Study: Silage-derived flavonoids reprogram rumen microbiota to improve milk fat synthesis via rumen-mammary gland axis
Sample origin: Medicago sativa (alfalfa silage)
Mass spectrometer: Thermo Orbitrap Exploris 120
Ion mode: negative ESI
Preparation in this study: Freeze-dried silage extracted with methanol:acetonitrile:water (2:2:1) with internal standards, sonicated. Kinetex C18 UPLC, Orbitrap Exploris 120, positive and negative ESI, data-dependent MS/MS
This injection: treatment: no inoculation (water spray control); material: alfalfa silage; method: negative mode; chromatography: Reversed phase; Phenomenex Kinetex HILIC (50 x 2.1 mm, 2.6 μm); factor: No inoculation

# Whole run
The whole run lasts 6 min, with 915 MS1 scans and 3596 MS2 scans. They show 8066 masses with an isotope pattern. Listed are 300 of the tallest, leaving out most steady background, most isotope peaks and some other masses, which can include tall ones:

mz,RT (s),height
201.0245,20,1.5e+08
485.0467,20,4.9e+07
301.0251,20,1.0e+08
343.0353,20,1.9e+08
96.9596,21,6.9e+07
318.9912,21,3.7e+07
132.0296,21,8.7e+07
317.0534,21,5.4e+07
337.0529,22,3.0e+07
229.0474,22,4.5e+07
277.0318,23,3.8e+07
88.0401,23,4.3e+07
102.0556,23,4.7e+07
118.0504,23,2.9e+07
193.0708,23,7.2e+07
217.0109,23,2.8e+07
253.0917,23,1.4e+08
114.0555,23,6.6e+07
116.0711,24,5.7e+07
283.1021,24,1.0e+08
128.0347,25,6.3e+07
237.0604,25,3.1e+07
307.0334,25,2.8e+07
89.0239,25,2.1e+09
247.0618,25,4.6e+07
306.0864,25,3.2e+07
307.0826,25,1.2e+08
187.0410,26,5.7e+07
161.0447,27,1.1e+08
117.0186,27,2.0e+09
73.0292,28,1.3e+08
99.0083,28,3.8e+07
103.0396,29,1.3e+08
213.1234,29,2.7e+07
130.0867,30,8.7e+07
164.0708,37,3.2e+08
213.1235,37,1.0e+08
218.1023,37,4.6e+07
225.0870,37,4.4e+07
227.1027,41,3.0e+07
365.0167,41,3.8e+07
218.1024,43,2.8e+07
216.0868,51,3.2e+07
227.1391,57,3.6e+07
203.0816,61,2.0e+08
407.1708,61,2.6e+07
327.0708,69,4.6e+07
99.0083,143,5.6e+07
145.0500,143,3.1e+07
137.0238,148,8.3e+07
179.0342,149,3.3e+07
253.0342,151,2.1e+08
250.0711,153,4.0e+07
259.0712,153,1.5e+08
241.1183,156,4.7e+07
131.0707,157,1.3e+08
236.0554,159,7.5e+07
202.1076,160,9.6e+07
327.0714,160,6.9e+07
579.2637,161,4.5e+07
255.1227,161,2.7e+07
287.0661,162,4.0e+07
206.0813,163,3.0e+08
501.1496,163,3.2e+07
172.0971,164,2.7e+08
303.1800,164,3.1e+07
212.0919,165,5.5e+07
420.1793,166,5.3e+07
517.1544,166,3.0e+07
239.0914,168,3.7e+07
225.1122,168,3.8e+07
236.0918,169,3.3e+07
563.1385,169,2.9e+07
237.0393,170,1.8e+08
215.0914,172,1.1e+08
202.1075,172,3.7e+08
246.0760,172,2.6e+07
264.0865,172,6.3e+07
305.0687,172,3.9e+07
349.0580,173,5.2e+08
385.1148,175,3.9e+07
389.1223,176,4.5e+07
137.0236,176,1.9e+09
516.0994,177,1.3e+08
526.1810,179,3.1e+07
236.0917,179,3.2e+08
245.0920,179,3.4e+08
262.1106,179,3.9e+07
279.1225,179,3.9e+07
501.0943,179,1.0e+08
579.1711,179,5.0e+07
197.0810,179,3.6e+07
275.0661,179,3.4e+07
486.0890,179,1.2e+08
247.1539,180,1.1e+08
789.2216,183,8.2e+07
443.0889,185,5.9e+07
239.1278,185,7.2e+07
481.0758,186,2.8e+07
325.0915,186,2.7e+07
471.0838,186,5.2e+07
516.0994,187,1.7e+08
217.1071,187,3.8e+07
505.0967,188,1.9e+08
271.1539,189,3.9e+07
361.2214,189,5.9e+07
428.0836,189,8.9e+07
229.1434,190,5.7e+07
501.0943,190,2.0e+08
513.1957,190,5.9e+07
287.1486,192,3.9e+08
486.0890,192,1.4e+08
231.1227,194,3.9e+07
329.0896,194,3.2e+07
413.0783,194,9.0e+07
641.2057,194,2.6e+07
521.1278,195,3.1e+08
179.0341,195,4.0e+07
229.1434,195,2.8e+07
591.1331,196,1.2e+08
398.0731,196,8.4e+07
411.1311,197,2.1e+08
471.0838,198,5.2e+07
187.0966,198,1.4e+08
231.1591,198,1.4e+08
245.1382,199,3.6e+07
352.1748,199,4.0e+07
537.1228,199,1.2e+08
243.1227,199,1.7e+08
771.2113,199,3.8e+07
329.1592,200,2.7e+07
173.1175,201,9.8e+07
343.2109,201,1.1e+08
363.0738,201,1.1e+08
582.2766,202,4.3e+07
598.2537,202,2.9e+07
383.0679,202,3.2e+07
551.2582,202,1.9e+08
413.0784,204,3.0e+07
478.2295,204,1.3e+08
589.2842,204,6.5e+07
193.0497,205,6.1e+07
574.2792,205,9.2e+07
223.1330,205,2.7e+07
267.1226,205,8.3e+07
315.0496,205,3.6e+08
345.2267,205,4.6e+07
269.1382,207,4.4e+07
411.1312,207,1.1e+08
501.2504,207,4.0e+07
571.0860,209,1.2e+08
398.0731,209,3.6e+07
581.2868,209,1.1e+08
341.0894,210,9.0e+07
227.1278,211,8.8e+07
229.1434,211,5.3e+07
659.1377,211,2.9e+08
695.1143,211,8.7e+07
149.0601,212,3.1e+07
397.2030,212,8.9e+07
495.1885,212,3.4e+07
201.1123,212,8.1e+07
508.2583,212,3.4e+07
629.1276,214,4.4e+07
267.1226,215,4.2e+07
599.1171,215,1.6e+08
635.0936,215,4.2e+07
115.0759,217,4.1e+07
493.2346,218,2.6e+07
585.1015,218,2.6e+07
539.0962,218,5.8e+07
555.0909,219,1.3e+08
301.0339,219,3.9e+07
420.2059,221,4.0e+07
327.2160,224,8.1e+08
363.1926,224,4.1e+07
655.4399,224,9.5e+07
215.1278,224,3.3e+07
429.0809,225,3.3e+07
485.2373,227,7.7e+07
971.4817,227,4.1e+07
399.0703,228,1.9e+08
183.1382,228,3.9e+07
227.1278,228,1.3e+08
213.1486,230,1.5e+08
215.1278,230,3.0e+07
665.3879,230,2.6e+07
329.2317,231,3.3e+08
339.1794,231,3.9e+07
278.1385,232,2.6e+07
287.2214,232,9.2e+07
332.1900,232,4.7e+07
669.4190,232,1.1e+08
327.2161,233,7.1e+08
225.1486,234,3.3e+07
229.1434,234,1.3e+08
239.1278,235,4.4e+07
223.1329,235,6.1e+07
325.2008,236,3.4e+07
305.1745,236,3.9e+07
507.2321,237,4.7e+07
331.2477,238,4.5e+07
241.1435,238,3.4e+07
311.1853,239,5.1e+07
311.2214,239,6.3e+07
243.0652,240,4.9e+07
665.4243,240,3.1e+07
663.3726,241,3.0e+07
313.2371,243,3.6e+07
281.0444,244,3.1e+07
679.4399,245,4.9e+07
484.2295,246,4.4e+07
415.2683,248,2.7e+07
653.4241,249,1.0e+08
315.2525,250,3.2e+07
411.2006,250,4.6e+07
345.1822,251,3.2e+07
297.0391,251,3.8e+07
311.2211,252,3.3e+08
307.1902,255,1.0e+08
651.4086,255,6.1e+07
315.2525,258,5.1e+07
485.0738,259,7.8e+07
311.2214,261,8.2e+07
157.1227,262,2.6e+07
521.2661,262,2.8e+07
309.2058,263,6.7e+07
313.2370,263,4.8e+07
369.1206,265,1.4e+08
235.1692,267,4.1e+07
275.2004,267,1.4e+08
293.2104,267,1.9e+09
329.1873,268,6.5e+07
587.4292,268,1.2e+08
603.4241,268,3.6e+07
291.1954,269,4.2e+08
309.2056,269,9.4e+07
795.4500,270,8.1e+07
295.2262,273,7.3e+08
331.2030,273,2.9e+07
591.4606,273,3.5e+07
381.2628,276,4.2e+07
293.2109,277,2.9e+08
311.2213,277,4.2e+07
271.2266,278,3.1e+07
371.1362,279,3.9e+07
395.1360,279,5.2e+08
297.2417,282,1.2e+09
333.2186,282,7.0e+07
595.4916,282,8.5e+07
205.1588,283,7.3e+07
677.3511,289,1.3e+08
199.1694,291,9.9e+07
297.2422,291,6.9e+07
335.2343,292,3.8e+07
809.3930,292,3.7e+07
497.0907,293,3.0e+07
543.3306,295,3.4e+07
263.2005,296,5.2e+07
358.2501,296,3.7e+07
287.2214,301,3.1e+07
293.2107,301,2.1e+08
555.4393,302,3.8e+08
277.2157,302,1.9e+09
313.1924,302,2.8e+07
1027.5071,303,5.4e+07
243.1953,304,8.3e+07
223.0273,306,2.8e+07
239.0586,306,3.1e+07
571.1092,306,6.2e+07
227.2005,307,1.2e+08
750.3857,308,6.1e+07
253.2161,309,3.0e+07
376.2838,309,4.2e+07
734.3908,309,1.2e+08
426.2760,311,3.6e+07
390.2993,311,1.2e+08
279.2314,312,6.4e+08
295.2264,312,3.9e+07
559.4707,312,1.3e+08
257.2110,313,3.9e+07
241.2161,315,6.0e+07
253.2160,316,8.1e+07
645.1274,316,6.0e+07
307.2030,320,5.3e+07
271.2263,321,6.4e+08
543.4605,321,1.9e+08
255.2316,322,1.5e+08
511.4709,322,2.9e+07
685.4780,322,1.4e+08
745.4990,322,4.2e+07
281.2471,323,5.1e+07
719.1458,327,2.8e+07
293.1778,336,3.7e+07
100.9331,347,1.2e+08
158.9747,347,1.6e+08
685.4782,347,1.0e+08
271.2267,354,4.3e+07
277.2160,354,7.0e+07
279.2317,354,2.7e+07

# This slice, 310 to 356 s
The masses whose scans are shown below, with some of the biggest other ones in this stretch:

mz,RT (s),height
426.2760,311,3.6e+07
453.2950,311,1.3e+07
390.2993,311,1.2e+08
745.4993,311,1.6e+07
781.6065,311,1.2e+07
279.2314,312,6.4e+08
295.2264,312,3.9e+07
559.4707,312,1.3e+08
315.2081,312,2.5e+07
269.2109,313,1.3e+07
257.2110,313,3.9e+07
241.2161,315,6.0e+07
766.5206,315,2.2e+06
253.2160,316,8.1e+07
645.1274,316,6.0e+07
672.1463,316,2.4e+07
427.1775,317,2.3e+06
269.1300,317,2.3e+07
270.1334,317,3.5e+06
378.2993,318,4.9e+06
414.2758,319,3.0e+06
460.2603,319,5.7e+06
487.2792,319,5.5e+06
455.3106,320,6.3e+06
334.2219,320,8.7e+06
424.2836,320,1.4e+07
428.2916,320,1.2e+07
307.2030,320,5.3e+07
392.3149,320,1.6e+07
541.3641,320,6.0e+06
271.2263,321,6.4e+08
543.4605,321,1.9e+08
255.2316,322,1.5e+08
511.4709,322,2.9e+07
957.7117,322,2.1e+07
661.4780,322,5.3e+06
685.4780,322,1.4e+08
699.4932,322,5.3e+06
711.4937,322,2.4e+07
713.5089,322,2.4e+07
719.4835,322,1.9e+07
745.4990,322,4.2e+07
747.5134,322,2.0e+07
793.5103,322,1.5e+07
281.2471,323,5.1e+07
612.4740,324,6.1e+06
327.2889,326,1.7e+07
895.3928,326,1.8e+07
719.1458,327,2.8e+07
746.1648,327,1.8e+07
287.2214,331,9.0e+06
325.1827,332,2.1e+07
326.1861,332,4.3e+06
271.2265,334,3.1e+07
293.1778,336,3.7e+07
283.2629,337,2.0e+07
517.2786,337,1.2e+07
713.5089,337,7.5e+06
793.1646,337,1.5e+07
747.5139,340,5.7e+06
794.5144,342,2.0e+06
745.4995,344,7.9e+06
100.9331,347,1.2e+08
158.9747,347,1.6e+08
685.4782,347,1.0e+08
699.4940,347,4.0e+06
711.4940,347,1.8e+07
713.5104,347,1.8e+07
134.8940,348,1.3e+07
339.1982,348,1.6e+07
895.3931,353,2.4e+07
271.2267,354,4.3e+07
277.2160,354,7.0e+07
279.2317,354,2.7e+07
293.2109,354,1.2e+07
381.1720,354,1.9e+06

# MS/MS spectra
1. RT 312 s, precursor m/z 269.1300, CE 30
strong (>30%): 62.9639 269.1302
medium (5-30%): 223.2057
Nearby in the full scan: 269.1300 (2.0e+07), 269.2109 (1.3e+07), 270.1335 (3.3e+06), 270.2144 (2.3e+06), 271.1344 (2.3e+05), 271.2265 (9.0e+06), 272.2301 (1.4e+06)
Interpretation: Ion formula probably C14H22O3P-.

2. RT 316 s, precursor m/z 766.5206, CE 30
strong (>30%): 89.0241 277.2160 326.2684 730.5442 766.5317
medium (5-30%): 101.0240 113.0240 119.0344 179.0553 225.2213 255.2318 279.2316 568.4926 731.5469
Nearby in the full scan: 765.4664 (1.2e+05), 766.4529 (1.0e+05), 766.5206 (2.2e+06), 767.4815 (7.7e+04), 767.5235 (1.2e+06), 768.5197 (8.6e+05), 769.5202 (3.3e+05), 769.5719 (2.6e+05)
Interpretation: Ion C40H77ClNO10-, likely [M+Cl]- of C40H77NO10; structure open. Class: Sphingolipids.
Annotated peaks: m/z 89.0241 C3H5O3- | m/z 101.0240 C4H5O3- | m/z 113.0240 C5H5O3- | m/z 119.0344 C4H7O4- | m/z 179.0553 C6H11O6- | m/z 225.2213 C15H29O- | m/z 255.2318 C16H31O2- | m/z 277.2160 C18H29O2- | m/z 279.2316 C18H31O2- | m/z 326.2684 C19H36NO3- | m/z 568.4926 C34H66NO5- (loss of C6H11ClO5) | m/z 730.5442 C40H76NO10- (loss of HCl)

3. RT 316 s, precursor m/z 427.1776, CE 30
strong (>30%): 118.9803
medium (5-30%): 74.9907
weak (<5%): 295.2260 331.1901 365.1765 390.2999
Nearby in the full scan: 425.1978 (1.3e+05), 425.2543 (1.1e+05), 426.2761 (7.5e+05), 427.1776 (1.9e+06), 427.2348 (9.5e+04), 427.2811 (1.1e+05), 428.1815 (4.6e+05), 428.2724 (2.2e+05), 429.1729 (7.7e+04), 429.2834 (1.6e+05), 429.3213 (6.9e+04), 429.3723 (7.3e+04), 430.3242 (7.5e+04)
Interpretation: Ion C21H31O7S-, likely [M-H]- of C21H32O7S; structure open.
Annotated peaks: m/z 74.9907 C2H3OS- | m/z 118.9803 C3H3O3S- | m/z 331.1901 C20H27O4- (loss of CH4O3S)

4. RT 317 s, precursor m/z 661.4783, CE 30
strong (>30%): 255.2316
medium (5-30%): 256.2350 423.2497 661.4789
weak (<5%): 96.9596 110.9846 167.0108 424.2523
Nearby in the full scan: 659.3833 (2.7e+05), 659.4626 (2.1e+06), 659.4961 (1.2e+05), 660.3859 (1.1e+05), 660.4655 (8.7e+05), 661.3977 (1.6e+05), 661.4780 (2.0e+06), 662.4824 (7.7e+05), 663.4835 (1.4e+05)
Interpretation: [M-H]- of C36H71O8P; a weak lead is CCCCCCCCCCCCCCCC(=O)OCC(COP(=O)(O)OC)OC(=O)CCCCCCCCCCCCCCC or something close to it.
Annotated peaks: m/z 255.2316 C16H31O2- | m/z 423.2497 C20H40O7P- | m/z 661.4789 precursor

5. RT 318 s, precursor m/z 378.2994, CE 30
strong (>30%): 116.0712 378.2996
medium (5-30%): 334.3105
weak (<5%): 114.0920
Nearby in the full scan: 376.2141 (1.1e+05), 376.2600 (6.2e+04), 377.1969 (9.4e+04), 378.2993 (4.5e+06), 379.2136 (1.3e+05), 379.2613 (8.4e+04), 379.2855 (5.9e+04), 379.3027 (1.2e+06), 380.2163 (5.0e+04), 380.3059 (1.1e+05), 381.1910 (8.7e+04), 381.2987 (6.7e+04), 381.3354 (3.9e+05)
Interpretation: A weak lead: FA 18:2 amide of valine, C23H41NO3, [M-H]-.
Annotated peaks: m/z 116.0712 C5H10NO2- | m/z 334.3105 C22H40NO- (loss of CO2) | m/z 378.2996 precursor

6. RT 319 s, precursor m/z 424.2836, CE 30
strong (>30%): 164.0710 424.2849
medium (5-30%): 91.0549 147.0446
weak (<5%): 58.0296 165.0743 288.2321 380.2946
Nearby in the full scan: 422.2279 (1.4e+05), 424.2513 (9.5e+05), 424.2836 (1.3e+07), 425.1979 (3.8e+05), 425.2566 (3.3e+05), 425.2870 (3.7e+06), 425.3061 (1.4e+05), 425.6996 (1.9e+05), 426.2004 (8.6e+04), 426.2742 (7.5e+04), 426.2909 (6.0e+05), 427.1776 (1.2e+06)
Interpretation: The ion is C27H38NO3-.
Annotated peaks: m/z 58.0296 C2H4NO- | m/z 91.0549 C7H7- | m/z 147.0446 C9H7O2- | m/z 164.0710 C9H10NO2- | m/z 288.2321 C19H30NO- (loss of C8H8O2) | m/z 424.2849 precursor

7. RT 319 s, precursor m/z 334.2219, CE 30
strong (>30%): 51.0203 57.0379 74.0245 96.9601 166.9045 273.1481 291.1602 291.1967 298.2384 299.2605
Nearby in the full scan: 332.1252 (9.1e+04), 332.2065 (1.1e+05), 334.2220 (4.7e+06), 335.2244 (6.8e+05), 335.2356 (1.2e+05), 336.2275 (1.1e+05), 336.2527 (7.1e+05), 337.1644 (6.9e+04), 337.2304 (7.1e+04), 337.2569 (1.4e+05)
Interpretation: Ion formula probably C16H32NO6-. Some main peaks are unassigned, so the spectrum may be mixed.

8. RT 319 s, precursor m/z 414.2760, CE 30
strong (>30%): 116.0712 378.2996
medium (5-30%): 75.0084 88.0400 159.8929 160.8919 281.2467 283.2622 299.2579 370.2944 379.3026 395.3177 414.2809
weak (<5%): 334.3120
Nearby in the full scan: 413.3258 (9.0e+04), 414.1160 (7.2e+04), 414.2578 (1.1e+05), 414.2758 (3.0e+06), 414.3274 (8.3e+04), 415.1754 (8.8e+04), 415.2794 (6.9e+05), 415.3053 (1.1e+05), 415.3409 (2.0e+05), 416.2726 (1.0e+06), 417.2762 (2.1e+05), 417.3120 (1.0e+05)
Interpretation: Appears at about the same time as scan 5, and the two masses fit one molecule, C23H41NO3, as [M-H]- there and [M+Cl]- here. Probably FA 18:2 amide of valine, C23H41NO3, as [M+Cl]-.
Annotated peaks: m/z 75.0084 C2H3O3- | m/z 88.0400 C3H6NO2- | m/z 116.0712 C5H10NO2- | m/z 281.2467 C18H33O2- (loss of C5H8ClNO) | m/z 283.2622 C18H35O2- (loss of C5H6ClNO) | m/z 299.2579 C18H35O3- (loss of C5H6ClN) | m/z 378.2996 C23H40NO3- (loss of HCl) | m/z 414.2809 precursor

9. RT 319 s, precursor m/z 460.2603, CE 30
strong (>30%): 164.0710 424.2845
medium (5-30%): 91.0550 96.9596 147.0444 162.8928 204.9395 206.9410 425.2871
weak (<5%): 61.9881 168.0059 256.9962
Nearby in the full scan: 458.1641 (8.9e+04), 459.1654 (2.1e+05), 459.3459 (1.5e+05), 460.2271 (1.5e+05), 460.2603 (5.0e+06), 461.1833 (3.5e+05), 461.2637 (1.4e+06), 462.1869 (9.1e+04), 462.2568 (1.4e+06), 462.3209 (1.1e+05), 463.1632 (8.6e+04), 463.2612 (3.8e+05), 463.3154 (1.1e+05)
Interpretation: Appears at about the same time as scan 6, and the two masses fit one molecule, C27H39NO3, as [M-H]- there and [M+Cl]- here. So this ion is probably C27H39ClNO3-.
Annotated peaks: m/z 91.0550 C7H7- | m/z 147.0444 C9H7O2- | m/z 164.0710 C9H10NO2- | m/z 424.2845 C27H38NO3- (loss of HCl)

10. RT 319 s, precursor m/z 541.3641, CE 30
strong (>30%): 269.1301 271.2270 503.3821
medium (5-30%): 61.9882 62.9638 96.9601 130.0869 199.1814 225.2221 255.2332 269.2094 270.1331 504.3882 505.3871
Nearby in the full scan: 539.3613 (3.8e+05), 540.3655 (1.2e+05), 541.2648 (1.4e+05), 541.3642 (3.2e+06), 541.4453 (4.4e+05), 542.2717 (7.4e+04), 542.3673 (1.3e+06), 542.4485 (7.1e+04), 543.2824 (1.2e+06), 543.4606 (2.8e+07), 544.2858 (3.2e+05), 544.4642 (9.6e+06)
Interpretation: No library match. Formula: undetermined. By mass alone: 130.0869 C6H12NO2-.

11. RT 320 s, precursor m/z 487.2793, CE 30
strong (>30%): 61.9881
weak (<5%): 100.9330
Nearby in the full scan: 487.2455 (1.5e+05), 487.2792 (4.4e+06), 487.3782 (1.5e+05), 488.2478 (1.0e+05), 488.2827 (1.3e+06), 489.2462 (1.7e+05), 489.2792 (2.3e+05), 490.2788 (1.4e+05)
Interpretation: Appears at about the same time as scan 9, and the two masses fit one molecule, C27H39NO3, as [M+Cl]- there and [M+NO3]- here. Without that clue: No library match. Ranked ion formulas (unconfirmed): C27H39N2O6-, score 0.85.

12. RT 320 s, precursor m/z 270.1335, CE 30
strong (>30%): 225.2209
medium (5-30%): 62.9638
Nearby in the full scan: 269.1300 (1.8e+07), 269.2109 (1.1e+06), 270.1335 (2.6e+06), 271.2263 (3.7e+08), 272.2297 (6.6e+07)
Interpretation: The ion is C14H22O3P-. What was isolated is the M+1 isotope of that ion.

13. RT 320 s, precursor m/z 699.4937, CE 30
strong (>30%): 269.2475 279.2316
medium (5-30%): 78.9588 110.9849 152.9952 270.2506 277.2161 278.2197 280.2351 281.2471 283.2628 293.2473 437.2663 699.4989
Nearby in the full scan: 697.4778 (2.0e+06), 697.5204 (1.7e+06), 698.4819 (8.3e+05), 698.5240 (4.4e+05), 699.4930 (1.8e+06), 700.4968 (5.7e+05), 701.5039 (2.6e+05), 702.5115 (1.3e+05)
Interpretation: Ion C39H72O8P-, likely [M-H]- of C39H73O8P; structure open. Class: Glycerophospholipids.
Annotated peaks: m/z 78.9588 O3P- | m/z 110.9849 CH4O4P- | m/z 152.9952 C3H6O5P- | m/z 269.2475 C17H33O2- | m/z 277.2161 C18H29O2- | m/z 279.2316 C18H31O2- | m/z 281.2471 C18H33O2- | m/z 283.2628 C18H35O2- | m/z 293.2473 C19H33O2- | m/z 437.2663 C21H42O7P- | m/z 699.4989 precursor
Structure candidates for C39H73O8P [M-H]-, most likely first: CCCCCC=CCC=CCCCCCCCC(=O)OC(COC(=O)CCCCCCCCCCCCCCCC)COP(=O)(O)OC: 18% | CCCCCCC=CCCCCCCCC(=O)OCC(COP(=O)(O)OC)OC(=O)CCCCCCCC=CCCCCCCCCC: 3% | CCCCCC=CCC=CCCCCCCCC(=O)OCC(COP(=O)(O)OC)OC(=O)CCCCCCCCCCCCCCCC (in silico): 3% | something else: 76%

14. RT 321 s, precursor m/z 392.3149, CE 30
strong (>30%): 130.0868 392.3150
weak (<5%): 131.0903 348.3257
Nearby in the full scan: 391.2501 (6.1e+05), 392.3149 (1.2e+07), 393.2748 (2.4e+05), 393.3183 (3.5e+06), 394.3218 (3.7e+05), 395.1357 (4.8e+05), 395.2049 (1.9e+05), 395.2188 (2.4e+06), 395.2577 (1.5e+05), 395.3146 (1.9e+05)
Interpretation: Probably FA 18:2 amide of leucine, C24H43NO3, as [M-H]-.
Annotated peaks: m/z 130.0868 C6H12NO2- | m/z 348.3257 C23H42NO- (loss of CO2) | m/z 392.3150 precursor

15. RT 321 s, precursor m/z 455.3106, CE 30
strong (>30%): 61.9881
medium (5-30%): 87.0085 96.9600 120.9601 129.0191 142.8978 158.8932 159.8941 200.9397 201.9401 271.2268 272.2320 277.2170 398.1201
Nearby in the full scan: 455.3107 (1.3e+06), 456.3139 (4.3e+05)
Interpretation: Appears at about the same time as scan 14, and together they fit one molecule, C24H43NO3, as [M-H]- there and [M+NO3]- here. Going by this scan only: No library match. Ranked ion formulas (unconfirmed): C24H43N2O6-, score 0.35. By mass alone: 129.0191 C5H5O4-, 87.0085 C3H3O3-.

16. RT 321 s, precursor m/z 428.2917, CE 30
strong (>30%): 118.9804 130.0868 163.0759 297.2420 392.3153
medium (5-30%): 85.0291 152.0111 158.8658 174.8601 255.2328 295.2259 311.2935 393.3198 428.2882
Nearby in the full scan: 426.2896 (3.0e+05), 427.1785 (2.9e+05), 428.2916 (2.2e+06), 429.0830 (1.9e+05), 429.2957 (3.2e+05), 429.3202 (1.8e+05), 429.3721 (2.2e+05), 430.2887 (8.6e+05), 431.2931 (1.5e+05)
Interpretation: Comes out with scan 14, and together they fit one molecule, C24H43NO3, as [M-H]- there and [M+Cl]- here. Probably FA 18:2 amide of leucine, C24H43NO3, as [M+Cl]-. This ion alone may not settle the call.
Annotated peaks: m/z 85.0291 C4H5O2- | m/z 130.0868 C6H12NO2- | m/z 152.0111 C4H7ClNO3- | m/z 163.0759 C10H11O2- | m/z 255.2328 C16H31O2- (loss of C8H12ClNO) | m/z 295.2259 C18H31O3- (loss of C6H12ClN) | m/z 297.2420 C18H33O3- (loss of C6H10ClN) | m/z 311.2935 C20H39O2- (loss of C4H4ClNO) | m/z 392.3153 C24H42NO3- (loss of HCl) | m/z 428.2882 precursor

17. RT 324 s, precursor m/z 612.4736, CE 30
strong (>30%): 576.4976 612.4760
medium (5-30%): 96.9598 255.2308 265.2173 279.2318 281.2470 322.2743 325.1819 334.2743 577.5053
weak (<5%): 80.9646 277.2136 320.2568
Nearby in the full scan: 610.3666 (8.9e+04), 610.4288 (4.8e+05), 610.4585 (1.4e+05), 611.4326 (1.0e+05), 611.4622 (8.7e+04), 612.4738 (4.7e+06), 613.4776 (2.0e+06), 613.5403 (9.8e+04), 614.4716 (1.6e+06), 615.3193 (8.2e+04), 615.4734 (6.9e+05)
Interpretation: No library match. Ranked ion formulas (unconfirmed): C36H67ClNO4-, score 0.38. Mass differences fit HCl to 576.4976.

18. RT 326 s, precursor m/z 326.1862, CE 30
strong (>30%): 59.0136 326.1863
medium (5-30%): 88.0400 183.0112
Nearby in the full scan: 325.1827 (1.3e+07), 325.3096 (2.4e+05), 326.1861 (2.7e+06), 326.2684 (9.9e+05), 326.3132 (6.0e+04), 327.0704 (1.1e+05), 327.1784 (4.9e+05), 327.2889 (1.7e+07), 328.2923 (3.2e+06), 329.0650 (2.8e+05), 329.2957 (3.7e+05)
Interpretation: [M-H]- of C18H30O3S; a weak lead is Dodecylbenzenesulfonic acid, CCCCCCCCCCCCc1ccc(S(=O)(=O)O)cc1 or something close to it. What was isolated is the M+1 isotope of that ion.

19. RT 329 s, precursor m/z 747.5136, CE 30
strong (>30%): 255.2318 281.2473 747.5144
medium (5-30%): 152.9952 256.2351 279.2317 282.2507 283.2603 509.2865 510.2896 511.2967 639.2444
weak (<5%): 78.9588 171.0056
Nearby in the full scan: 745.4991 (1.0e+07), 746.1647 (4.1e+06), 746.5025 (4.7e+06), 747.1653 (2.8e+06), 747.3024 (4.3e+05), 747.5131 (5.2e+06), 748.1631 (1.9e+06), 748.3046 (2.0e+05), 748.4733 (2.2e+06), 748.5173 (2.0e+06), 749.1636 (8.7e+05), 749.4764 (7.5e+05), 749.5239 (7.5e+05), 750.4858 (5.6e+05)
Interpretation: Ion formula probably C40H76O10P-. The spectrum may be mixed.
Annotated peaks: m/z 78.9588 O3P- | m/z 152.9952 C3H6O5P- | m/z 171.0056 C3H8O6P- | m/z 255.2318 C16H31O2- | m/z 279.2317 C18H31O2- | m/z 281.2473 C18H33O2- | m/z 509.2865 C24H46O9P- | m/z 747.5144 precursor

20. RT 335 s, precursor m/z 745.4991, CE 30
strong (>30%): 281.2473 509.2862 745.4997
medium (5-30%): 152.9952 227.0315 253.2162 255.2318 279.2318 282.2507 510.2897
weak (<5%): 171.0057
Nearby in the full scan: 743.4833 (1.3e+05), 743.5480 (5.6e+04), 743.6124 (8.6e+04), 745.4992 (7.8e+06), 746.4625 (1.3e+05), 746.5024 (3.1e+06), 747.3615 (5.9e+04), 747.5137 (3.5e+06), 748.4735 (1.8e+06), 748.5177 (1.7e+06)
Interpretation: [M-H]- of PG 34:2, C40H75O10P (rule-based lipid annotation). Sum composition; the individual chains are not resolved.
Annotated peaks: m/z 152.9952 C3H6O5P- | m/z 227.0315 C6H12O7P- | m/z 253.2162 C16H29O2- | m/z 255.2318 C16H31O2- | m/z 279.2318 C18H31O2- | m/z 281.2473 C18H33O2- | m/z 509.2862 C24H46O9P- | m/z 745.4997 precursor

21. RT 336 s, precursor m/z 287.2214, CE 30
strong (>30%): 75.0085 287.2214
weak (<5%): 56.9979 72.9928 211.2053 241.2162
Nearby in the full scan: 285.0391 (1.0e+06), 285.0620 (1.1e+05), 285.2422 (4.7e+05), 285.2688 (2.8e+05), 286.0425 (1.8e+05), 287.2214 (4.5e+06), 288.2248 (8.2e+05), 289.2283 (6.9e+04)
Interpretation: The ion is C16H31O4-. May be an in-source fragment.
Annotated peaks: m/z 56.9979 C2HO2- | m/z 72.9928 C2HO3- | m/z 75.0085 C2H3O3- | m/z 241.2162 C15H29O2- (loss of CH2O2) | m/z 287.2214 precursor

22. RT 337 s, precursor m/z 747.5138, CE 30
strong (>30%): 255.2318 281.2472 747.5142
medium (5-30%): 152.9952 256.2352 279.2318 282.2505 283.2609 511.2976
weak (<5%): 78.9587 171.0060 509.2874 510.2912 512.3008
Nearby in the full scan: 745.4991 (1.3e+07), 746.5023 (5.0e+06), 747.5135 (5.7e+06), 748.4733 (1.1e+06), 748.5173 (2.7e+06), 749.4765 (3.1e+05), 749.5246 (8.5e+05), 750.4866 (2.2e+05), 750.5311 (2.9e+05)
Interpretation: PG 16:0_18:1, C40H77O10P, [M-H]-; phosphatidylglycerol (or its isomer BMP) by its class-specific fragments. Double-bond positions are not determined.
Annotated peaks: m/z 152.9952 C3H6O5P- | m/z 255.2318 C16H31O2- | m/z 279.2318 C18H31O2- | m/z 281.2472 C18H33O2- | m/z 747.5142 precursor

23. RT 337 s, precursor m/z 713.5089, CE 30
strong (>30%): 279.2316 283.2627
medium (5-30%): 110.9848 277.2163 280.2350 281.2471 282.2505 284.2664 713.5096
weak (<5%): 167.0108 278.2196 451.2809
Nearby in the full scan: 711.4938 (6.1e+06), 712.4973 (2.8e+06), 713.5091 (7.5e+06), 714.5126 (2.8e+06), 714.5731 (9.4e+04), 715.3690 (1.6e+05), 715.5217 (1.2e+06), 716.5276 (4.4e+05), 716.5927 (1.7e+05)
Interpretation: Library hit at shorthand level: *OCC(COP(=O)(O)OC)O* with * = 2 chains, 36:2 in total | C40H75O8P | [M-H]-.
Annotated peaks: m/z 110.9848 CH4O4P- | m/z 167.0108 C4H8O5P- | m/z 279.2316 C18H31O2- | m/z 281.2471 C18H33O2- | m/z 283.2627 C18H35O2- | m/z 713.5096 precursor

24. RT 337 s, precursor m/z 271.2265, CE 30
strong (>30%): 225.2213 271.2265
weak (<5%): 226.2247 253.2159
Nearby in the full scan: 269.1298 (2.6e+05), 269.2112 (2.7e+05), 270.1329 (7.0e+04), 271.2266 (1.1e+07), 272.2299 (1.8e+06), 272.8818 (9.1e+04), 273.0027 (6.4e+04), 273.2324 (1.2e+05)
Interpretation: The ion is C16H31O3-.
Annotated peaks: m/z 225.2213 C15H29O- (loss of CH2O2) | m/z 271.2265 precursor

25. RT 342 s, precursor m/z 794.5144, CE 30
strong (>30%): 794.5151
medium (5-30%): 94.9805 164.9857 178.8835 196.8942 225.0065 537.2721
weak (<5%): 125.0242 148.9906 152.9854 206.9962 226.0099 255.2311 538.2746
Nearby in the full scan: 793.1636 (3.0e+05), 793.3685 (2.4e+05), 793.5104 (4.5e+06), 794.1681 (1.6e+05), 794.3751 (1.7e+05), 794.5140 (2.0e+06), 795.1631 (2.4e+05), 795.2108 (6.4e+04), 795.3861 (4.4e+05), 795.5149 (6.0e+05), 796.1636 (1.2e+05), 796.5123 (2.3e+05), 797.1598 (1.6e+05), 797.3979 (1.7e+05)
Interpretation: Ion C41H77O12S-, likely [M-H]- of C41H78O12S; structure open. What was isolated is the M+1 isotope of that ion.

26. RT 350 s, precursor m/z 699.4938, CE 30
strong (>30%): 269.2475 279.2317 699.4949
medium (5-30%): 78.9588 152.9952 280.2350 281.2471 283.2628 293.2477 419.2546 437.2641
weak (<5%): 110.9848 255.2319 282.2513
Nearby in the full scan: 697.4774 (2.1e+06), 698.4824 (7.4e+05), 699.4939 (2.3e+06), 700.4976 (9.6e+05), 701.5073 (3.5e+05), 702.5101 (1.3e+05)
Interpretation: Ion C39H72O8P-, likely [M-H]- of C39H73O8P; structure open.
Annotated peaks: m/z 78.9588 O3P- | m/z 110.9848 CH4O4P- | m/z 152.9952 C3H6O5P- | m/z 255.2319 C16H31O2- | m/z 269.2475 C17H33O2- | m/z 279.2317 C18H31O2- | m/z 281.2471 C18H33O2- | m/z 283.2628 C18H35O2- | m/z 293.2477 C19H33O2- | m/z 419.2546 C21H40O6P- | m/z 699.4949 precursor
Structure candidates for C39H73O8P [M-H]-, most likely first: CCCCCC=CCC=CCCCCCCCC(=O)OC(COC(=O)CCCCCCCCCCCCCCCC)COP(=O)(O)OC: 18% | CCCCCCC=CCCCCCCCC(=O)OCC(COP(=O)(O)OC)OC(=O)CCCCCCCC=CCCCCCCCCC: 3% | CCCCCC=CCC=CCCCCCCCC(=O)OCC(COP(=O)(O)OC)OC(=O)CCCCCCCCCCCCCCCC (in silico): 3% | something else: 76%

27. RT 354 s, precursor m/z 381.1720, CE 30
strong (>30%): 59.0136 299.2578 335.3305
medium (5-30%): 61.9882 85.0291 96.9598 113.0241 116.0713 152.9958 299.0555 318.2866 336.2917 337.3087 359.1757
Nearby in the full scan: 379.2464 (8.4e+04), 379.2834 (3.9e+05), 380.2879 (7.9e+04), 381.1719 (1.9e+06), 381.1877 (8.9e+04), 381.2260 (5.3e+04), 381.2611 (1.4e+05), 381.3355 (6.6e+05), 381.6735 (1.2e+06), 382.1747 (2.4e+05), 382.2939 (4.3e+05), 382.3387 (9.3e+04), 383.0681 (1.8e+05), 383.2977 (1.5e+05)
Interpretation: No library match. Formula: undetermined. By mass alone: 116.0713 C5H10NO2-, 113.0241 C5H5O3-, 85.0291 C4H5O2-, 59.0136 C2H3O2-. Possible markers: 113.0241 (hexuronic acid or hexose fragment). The spectrum may be mixed.

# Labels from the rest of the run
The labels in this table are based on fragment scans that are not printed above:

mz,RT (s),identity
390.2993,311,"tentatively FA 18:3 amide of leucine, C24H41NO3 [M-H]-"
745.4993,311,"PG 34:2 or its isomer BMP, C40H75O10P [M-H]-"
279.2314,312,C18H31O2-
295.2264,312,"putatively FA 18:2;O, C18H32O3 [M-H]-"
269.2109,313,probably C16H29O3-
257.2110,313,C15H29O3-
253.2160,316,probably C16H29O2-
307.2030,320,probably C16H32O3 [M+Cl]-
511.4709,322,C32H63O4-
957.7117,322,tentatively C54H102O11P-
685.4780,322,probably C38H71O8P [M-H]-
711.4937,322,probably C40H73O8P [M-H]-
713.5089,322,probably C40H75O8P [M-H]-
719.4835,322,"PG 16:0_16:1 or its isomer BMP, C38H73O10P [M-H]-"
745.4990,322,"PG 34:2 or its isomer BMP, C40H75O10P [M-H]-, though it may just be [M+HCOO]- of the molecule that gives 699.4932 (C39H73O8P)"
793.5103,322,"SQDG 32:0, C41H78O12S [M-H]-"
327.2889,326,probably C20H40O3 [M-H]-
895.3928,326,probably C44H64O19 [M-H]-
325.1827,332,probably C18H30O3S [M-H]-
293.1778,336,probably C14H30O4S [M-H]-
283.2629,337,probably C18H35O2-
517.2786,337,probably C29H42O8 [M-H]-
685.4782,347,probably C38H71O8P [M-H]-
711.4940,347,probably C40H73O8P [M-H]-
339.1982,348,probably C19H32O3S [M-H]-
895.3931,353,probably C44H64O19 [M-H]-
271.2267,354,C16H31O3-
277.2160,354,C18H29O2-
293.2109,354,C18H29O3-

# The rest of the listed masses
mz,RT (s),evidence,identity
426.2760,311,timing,probably [M+Cl]- of the molecule that gives 390.2993 (tentatively FA 18:3 amide of leucine)
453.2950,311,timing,probably [M+NO3]- of the molecule that gives 390.2993 (tentatively FA 18:3 amide of leucine)
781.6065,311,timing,probably [2M-H]- of the molecule that gives 390.2993 (tentatively FA 18:3 amide of leucine)
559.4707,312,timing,probably [2M-H]- of the molecule that gives 279.2314 (C18H32O2)
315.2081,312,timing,probably [M+Cl]- of the molecule that gives 279.2314 (C18H32O2)
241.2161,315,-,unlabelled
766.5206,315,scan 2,probably C40H77NO10 [M+Cl]-
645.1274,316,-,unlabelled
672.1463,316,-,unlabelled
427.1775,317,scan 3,probably C21H32O7S [M-H]-
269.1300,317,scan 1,tentatively C14H22O3P-
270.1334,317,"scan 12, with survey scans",probably an isotope peak of 269.1300
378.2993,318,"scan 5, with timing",probably [M-H]- of the molecule that gives 414.2758 (likely FA 18:2 amide of valine)
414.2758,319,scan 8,"likely FA 18:2 amide of valine, C23H41NO3 [M+Cl]-"
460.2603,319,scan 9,probably C27H39NO3 [M+Cl]-
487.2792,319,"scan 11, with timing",probably [M+NO3]- of the molecule that gives 460.2603 (C27H39NO3)
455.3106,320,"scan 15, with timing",probably [M+NO3]- of the molecule that gives 392.3149 (likely FA 18:2 amide of leucine)
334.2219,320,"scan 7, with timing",probably [M+NO3]- of the molecule that gives 307.2030 (C16H32O3)
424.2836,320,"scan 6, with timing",probably [M-H]- of the molecule that gives 460.2603 (C27H39NO3)
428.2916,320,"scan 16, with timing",probably [M+Cl]- of the molecule that gives 392.3149 (likely FA 18:2 amide of leucine)
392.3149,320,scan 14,"likely FA 18:2 amide of leucine, C24H43NO3 [M-H]-"
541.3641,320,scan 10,unlabelled
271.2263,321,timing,probably [M-H]- of the molecule that gives 307.2030 (C16H32O3)
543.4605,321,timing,probably [2M-H]- of the molecule that gives 307.2030 (C16H32O3)
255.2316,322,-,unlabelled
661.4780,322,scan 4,"tentatively CCCCCCCCCCCCCCCC(=O)OCC(COP(=O)(O)OC)OC(=O)CCCCCCCCCCCCCCC or an isomer, C36H71O8P [M-H]-"
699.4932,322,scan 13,probably C39H73O8P [M-H]-
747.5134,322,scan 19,tentatively C40H76O10P- (the spectrum may be mixed)
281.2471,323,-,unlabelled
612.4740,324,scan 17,unlabelled
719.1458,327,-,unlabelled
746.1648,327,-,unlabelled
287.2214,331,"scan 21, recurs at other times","C16H31O4- (perhaps background, or a peak's tail)"
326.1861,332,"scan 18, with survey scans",probably an isotope peak of 325.1827
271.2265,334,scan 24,C16H31O3-
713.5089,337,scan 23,probably C40H75O8P [M-H]-
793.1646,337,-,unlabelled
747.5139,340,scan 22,"PG 16:0_18:1 or its isomer BMP, C40H77O10P [M-H]-"
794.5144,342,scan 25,perhaps an isotope peak of C41H77O12S-
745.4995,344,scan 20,"PG 34:2 or its isomer BMP, C40H75O10P [M-H]-"
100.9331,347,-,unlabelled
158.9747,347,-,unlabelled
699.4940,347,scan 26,probably C39H73O8P [M-H]-
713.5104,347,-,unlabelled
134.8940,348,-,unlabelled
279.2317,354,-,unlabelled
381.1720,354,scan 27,unlabelled

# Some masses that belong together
- At 311 s, 4 masses probably come from one molecule, tentatively FA 18:3 amide of leucine (C24H41NO3): 390.2993 [M-H]-, 426.2760 [M+Cl]-, 453.2950 [M+NO3]- and 781.6065 [2M-H]-.
- At 312 s, 3 masses probably come from one molecule, C18H32O2: 279.2314 [M-H]-, 315.2081 [M+Cl]- and 559.4707 [2M-H]-.
- At 319 s, 2 masses probably come from one molecule, likely FA 18:2 amide of valine (C23H41NO3): 414.2758 [M+Cl]- and 378.2993 [M-H]-.
- At 319 s, 3 masses probably come from one molecule, C27H39NO3: 460.2603 [M+Cl]-, 424.2836 [M-H]- and 487.2792 [M+NO3]-.
- At 320 s, 3 masses probably come from one molecule, likely FA 18:2 amide of leucine (C24H43NO3): 392.3149 [M-H]-, 428.2916 [M+Cl]- and 455.3106 [M+NO3]-.
- At 320 s, 4 masses probably come from one molecule, C16H32O3: 307.2030 [M+Cl]-, 271.2263 [M-H]-, 334.2219 [M+NO3]- and 543.4605 [2M-H]-.